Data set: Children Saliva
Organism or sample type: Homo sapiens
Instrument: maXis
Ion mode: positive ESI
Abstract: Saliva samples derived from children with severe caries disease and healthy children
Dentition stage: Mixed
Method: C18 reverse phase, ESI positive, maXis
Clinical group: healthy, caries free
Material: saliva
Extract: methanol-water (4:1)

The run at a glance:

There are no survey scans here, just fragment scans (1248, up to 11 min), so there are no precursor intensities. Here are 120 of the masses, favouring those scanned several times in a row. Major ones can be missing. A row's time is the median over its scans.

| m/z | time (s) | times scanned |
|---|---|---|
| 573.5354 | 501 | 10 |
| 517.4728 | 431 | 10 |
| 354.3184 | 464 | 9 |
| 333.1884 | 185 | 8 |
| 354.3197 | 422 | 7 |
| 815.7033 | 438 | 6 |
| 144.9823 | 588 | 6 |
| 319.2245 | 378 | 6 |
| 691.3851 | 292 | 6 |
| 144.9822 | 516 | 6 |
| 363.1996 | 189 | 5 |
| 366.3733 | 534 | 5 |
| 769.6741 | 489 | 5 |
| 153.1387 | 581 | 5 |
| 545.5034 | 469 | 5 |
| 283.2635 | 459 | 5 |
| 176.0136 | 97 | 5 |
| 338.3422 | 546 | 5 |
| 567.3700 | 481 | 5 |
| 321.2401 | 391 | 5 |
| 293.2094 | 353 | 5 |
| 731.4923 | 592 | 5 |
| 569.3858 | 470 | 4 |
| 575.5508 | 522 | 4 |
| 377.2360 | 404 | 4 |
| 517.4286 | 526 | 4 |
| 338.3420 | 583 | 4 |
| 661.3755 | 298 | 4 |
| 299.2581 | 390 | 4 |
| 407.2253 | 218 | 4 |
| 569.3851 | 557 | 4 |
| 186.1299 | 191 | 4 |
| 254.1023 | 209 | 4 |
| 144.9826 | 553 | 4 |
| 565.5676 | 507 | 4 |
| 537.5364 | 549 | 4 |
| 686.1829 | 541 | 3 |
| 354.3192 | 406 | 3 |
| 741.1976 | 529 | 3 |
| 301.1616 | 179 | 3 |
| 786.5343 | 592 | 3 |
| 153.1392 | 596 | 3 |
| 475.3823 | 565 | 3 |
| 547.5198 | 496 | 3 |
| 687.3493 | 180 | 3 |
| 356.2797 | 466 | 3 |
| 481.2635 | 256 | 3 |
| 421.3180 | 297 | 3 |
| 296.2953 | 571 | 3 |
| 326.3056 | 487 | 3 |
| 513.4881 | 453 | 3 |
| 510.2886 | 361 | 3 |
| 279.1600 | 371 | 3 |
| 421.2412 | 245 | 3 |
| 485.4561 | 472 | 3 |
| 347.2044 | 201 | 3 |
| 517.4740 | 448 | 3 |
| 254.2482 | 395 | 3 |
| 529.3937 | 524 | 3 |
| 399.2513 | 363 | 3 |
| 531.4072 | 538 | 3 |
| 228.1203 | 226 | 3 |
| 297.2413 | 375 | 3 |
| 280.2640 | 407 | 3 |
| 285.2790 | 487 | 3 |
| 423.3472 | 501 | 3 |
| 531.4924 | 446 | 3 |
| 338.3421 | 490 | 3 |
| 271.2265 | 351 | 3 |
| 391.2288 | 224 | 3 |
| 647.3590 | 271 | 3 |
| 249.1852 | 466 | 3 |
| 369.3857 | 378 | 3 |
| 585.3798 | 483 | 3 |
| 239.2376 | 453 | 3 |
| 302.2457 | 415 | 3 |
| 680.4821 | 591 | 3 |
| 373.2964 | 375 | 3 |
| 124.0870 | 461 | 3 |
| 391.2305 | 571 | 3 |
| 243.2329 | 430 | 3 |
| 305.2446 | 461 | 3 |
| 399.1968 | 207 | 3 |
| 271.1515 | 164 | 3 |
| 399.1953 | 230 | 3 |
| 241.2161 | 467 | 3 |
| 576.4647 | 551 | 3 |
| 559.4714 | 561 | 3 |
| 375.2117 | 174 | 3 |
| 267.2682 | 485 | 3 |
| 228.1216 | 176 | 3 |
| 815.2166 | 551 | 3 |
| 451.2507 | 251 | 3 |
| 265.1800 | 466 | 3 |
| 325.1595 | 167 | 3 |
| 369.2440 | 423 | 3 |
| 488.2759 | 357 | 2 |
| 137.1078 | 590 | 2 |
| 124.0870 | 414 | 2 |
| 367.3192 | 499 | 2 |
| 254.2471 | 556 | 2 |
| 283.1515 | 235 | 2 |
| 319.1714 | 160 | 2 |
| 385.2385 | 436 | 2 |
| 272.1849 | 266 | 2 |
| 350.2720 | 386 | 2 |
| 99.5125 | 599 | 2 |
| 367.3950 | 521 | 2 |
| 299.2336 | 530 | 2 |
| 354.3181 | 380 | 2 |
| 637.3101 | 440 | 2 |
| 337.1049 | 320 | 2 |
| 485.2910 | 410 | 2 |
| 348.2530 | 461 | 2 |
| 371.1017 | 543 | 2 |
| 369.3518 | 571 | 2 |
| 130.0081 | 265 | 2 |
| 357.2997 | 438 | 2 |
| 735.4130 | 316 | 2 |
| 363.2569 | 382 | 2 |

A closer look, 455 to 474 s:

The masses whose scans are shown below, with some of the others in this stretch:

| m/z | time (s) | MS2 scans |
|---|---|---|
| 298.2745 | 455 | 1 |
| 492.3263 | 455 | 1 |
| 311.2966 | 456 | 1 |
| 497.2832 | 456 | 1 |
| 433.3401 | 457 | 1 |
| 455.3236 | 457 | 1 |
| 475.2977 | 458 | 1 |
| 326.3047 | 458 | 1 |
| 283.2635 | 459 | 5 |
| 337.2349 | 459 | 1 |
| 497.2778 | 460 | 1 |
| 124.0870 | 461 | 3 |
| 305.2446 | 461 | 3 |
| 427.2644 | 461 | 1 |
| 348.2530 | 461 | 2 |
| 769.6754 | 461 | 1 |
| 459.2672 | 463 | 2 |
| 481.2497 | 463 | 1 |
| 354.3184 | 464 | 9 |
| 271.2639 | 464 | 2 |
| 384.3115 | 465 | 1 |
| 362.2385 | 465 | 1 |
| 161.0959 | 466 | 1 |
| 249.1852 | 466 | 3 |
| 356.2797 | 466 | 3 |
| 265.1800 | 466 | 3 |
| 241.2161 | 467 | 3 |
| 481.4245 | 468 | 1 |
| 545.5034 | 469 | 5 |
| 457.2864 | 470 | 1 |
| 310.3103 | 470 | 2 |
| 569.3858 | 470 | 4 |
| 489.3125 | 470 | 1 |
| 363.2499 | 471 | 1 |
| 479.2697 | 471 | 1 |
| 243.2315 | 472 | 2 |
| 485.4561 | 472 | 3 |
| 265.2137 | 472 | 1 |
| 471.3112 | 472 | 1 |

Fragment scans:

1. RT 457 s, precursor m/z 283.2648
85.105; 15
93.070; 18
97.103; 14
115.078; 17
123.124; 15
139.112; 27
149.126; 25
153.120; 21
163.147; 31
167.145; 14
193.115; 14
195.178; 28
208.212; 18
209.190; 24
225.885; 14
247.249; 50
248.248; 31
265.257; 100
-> Tentative composition C18H35O2+. Much of the strong signal is not assigned to this ion.

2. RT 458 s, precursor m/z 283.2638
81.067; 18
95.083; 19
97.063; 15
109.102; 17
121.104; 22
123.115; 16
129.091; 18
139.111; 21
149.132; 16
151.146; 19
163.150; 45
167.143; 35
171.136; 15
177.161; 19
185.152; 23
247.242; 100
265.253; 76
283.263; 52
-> Ion formula C18H35O2+; adduct and structure open. This scan alone may not settle the call.

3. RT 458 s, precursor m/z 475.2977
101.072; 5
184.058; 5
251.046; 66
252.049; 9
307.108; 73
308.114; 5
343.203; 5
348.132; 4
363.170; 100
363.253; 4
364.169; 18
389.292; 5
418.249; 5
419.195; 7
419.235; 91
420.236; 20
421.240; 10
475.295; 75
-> Tentatively bis(2,4-ditert-butylphenyl) hydrogen phosphate, CC(C)(C)c1ccc(OP(=O)(O)Oc2ccc(C(C)(C)C)cc2C(C)(C)C)c(C(C)(C)C)c1 (C28H43O4P, [M+H]+). (p = 0.54).
Annotated peaks:
  475.295 C28H44O4P+ (precursor)
  419.235 C24H36O4P+ loss of C4H8
  363.170 C20H28O4P+
  307.108 C16H20O4P+
  251.046 C12H12O4P+
Chance of each structure for C28H43O4P [M+H]+:
  bis(2,4-ditert-butylphenyl) hydrogen phosphate, CC(C)(C)c1ccc(OP(=O)(O)Oc2ccc(C(C)(C)C)cc2C(C)(C)C)c(C(C)(C)C)c1: 0.54
  bis(3,5-ditert-butylphenyl) hydrogen phosphate, CC(C)(C)c1cc(OP(=O)(O)Oc2cc(C(C)(C)C)cc(C(C)(C)C)c2)cc(C(C)(C)C)c1: 0.04
  not listed: 0.42

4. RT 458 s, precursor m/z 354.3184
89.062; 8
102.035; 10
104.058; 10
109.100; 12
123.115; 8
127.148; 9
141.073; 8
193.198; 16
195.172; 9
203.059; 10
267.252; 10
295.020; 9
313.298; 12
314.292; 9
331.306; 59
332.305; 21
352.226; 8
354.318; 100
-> By mass alone: 127.148 C9H19+.

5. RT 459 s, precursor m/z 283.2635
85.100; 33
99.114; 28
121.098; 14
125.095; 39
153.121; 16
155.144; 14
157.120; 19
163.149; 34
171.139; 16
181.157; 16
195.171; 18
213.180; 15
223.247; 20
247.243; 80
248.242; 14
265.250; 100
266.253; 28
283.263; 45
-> Ion formula C18H35O2+; adduct and structure open. This scan alone may not settle the call.

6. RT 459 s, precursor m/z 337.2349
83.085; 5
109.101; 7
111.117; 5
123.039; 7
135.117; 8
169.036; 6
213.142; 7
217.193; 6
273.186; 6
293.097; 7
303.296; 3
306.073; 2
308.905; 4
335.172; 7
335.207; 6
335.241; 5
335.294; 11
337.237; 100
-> By mass alone: 135.117 C10H15+, 111.117 C8H15+, 109.101 C8H13+, 83.085 C6H11+.

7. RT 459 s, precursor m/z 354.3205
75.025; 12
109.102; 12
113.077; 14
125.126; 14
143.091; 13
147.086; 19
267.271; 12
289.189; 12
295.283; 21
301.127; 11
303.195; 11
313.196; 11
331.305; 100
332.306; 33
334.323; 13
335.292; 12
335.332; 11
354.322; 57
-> By mass alone: 109.102 C8H13+.

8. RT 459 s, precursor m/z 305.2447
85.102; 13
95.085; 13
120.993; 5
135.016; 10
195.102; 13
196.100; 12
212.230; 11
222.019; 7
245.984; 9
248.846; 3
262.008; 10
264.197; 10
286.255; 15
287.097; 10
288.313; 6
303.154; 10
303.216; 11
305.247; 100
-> Ion formula C18H34NaO2+; adduct and structure open. Another ion of the same compound would help confirm this.

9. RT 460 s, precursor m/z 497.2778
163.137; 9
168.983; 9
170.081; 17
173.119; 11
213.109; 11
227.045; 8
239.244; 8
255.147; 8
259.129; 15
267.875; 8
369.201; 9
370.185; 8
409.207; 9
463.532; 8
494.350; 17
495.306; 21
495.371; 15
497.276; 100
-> Appears at about the same time as scan 3, and the two masses fit one molecule, C28H43O4P, as [M+H]+ there and [M+Na]+ here. So this ion is probably C28H43NaO4P+.

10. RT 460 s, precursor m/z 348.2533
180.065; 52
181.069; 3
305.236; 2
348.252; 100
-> Ion formula C21H34NO3+; adduct and structure open. (p = 0.94).
Annotated peaks:
  348.252 C21H34NO3+ (precursor)
  180.065 C9H10NO3+

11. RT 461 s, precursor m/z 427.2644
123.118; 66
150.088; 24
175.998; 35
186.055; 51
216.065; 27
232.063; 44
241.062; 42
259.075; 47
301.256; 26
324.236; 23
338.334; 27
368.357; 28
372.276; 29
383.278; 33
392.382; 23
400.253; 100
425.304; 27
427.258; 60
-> Losses from the precursor: HCN to 400.253. By mass alone: 123.118 C9H15+.

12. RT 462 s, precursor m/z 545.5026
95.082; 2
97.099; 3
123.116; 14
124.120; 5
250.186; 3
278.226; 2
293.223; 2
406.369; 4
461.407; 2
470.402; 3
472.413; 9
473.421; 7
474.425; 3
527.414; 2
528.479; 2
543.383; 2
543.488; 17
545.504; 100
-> Tentative composition C33H66N2NaO2+.

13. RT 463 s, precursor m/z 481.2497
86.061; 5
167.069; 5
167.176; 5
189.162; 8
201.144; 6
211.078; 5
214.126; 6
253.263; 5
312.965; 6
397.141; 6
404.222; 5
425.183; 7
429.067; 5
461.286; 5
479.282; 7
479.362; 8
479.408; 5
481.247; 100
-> By mass alone: 86.061 C4H8NO+.

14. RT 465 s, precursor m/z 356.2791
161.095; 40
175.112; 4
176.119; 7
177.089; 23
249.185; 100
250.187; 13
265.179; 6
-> C20H38NO4+; most likely C20H34O4 as [M+NH4]+. No structure assigned. Much of the strong signal is not assigned to this ion.

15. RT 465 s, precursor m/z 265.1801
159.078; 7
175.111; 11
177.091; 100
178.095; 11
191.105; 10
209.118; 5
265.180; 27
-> C16H25O3+; most likely C16H24O3 as [M+H]+. No structure assigned. (p = 0.72).
Annotated peaks:
  265.180 C16H25O3+ (precursor)
  209.118 C12H17O3+ loss of C4H8
  177.091 C11H13O2+ loss of C5H12O
  175.111 C12H15O+ loss of C4H10O2

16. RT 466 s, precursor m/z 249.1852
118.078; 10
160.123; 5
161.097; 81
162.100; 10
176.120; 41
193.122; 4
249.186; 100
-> Ion formula C16H25O2+; adduct and structure open. (p = 0.96).
Annotated peaks:
  249.186 C16H25O2+ (precursor)
  193.122 C12H17O2+ loss of C4H8
  176.120 C12H16O+•
  161.097 C11H13O+ loss of C5H12O
  118.078 C9H10+•

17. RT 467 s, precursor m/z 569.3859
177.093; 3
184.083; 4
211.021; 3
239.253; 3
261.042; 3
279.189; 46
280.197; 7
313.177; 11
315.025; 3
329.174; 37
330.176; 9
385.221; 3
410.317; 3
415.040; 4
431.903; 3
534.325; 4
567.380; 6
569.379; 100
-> Tentative composition C35H53O6+. This scan alone may not settle the call.

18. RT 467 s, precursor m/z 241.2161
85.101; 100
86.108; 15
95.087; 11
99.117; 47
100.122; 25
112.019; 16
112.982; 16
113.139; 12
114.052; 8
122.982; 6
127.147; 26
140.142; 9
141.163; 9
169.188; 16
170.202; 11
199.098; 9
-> Tentative composition C15H29O2+. (p = 0.73).
Annotated peaks:
  141.163 C10H21+
  127.147 C9H19+
  99.117 C7H15+
  85.101 C6H13+

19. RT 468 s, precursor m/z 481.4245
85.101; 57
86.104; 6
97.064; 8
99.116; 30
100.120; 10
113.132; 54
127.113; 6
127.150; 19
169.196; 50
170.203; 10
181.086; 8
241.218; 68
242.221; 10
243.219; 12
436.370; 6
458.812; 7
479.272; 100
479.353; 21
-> Ion formula C30H57O4+; adduct and structure open. This scan alone may not settle the call.

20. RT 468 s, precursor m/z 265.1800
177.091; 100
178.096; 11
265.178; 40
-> Tentative composition C16H25O3+. This scan alone may not settle the call. (p = 0.72).
Annotated peaks:
  265.178 C16H25O3+ (precursor)
  177.091 C11H13O2+ loss of C5H12O

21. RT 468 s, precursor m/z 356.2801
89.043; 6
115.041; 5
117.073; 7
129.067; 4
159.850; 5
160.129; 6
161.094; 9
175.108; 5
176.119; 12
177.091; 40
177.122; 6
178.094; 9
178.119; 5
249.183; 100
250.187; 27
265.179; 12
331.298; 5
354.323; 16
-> C20H38NO4+; most likely C20H34O4 as [M+NH4]+. No structure assigned. Much of the strong signal is not assigned to this ion.

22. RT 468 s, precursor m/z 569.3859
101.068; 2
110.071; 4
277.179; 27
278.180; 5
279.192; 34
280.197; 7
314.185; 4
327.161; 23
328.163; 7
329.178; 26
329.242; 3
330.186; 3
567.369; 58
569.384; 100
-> Tentative composition C35H53O6+. This scan alone may not settle the call.

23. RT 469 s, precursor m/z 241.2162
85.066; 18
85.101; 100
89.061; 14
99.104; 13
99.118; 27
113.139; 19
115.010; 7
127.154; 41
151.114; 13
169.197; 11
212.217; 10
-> Tentative composition C15H29O2+. This scan alone may not settle the call.

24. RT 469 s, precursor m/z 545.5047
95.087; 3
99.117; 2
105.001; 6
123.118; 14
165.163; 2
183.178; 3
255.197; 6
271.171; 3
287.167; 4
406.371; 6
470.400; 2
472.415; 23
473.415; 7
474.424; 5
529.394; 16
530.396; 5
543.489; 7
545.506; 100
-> By mass alone: 165.163 C12H21+, 123.118 C9H15+, 99.117 C7H15+.

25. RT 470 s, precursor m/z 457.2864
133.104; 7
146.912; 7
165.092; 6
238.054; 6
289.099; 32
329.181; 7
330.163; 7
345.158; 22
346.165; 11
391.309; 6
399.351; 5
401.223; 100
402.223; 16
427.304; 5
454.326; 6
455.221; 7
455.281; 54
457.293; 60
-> Losses from the precursor: C4H8 to 401.223. By mass alone: 165.092 C10H13O2+.

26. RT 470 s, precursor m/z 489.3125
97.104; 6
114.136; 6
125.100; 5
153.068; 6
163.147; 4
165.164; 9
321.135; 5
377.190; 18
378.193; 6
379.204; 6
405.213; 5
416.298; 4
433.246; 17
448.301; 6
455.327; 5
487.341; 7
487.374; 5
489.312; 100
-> Tentative composition C29H46O4P+. This scan alone may not settle the call.

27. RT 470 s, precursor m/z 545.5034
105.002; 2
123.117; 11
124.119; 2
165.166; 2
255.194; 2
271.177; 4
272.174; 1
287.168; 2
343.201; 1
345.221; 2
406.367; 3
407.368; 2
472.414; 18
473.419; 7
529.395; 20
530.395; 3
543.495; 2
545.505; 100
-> By mass alone: 123.117 C9H15+.

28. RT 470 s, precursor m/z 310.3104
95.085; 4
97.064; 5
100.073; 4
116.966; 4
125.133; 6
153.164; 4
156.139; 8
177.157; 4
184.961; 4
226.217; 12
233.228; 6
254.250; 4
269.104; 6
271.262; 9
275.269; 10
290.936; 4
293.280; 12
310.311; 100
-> Tentative composition C20H40NO+.

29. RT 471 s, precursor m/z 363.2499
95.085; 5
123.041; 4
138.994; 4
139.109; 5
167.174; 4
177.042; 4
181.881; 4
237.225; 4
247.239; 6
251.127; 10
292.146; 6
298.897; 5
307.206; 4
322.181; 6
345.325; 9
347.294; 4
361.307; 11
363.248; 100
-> Tentative composition C20H36NaO4+. This scan alone may not settle the call.

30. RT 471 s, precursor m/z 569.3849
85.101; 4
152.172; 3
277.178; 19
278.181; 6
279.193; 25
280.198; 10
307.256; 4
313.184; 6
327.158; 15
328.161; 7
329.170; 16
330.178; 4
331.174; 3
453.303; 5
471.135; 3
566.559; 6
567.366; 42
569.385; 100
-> Tentative composition C35H53O6+. This scan alone may not settle the call.

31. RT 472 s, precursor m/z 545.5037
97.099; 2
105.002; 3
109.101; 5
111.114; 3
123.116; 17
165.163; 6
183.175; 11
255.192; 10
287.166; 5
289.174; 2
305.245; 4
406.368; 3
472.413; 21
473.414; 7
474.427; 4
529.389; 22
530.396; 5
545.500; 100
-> By mass alone: 165.163 C12H21+, 109.101 C8H13+.

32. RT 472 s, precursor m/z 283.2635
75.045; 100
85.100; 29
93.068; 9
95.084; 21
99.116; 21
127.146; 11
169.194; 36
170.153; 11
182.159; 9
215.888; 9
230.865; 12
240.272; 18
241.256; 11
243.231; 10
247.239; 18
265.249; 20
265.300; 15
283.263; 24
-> C18H35O2+; most likely C18H34O2 as [M+H]+. No structure assigned.

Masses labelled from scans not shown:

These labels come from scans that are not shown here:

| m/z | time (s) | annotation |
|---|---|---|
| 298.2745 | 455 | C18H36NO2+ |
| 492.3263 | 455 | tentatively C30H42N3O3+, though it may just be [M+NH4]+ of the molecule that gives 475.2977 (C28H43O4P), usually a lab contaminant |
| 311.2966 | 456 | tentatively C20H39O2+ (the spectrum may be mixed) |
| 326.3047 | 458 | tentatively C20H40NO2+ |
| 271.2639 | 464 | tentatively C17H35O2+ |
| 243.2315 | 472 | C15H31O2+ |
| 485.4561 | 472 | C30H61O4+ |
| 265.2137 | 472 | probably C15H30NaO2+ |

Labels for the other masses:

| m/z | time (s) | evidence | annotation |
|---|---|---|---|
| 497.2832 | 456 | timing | probably [M+Na]+ of the molecule that gives 475.2977 (C28H43O4P), usually a lab contaminant |
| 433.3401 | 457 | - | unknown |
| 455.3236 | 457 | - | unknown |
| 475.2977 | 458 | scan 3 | tentatively bis(2,4-ditert-butylphenyl) hydrogen phosphate, C28H43O4P [M+H]+, usually a lab contaminant |
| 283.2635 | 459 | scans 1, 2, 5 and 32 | probably C18H34O2 [M+H]+ |
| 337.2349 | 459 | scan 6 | unknown |
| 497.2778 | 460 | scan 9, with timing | probably [M+Na]+ of the molecule that gives 475.2977 (C28H43O4P), usually a lab contaminant |
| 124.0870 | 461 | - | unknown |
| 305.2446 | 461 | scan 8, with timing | probably [M+Na]+ of the molecule that gives 283.2635 (C18H34O2) |
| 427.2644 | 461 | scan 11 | unknown |
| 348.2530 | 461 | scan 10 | C21H34NO3+ |
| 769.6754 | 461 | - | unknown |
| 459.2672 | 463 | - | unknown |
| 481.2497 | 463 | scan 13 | unknown |
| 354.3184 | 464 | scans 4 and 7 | unknown |
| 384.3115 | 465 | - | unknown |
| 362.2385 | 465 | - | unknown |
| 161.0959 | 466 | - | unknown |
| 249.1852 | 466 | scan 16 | C16H25O2+ |
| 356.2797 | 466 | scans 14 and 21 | probably C20H34O4 [M+NH4]+ (the spectrum may be mixed) |
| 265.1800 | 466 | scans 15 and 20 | probably C16H24O3 [M+H]+ |
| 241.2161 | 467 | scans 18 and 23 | tentatively C15H29O2+ |
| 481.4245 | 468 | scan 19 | probably C30H57O4+ |
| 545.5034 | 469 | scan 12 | tentatively C33H66N2NaO2+ |
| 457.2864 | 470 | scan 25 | unknown |
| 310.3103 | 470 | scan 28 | tentatively C20H40NO+ |
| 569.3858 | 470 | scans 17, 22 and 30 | tentatively C35H53O6+ |
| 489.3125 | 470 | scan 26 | tentatively C29H46O4P+ |
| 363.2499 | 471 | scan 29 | tentatively C20H36NaO4+ |
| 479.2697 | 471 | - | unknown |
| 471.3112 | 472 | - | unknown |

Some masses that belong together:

- At 458 s, 3 masses probably come from one molecule, tentatively bis(2,4-ditert-butylphenyl) hydrogen phosphate (C28H43O4P), usually a lab contaminant: 475.2977 [M+H]+, 497.2778 [M+Na]+ and 497.2832 [M+Na]+.
- At 459 s, 2 masses probably come from one molecule, C18H34O2: 283.2635 [M+H]+ and 305.2446 [M+Na]+.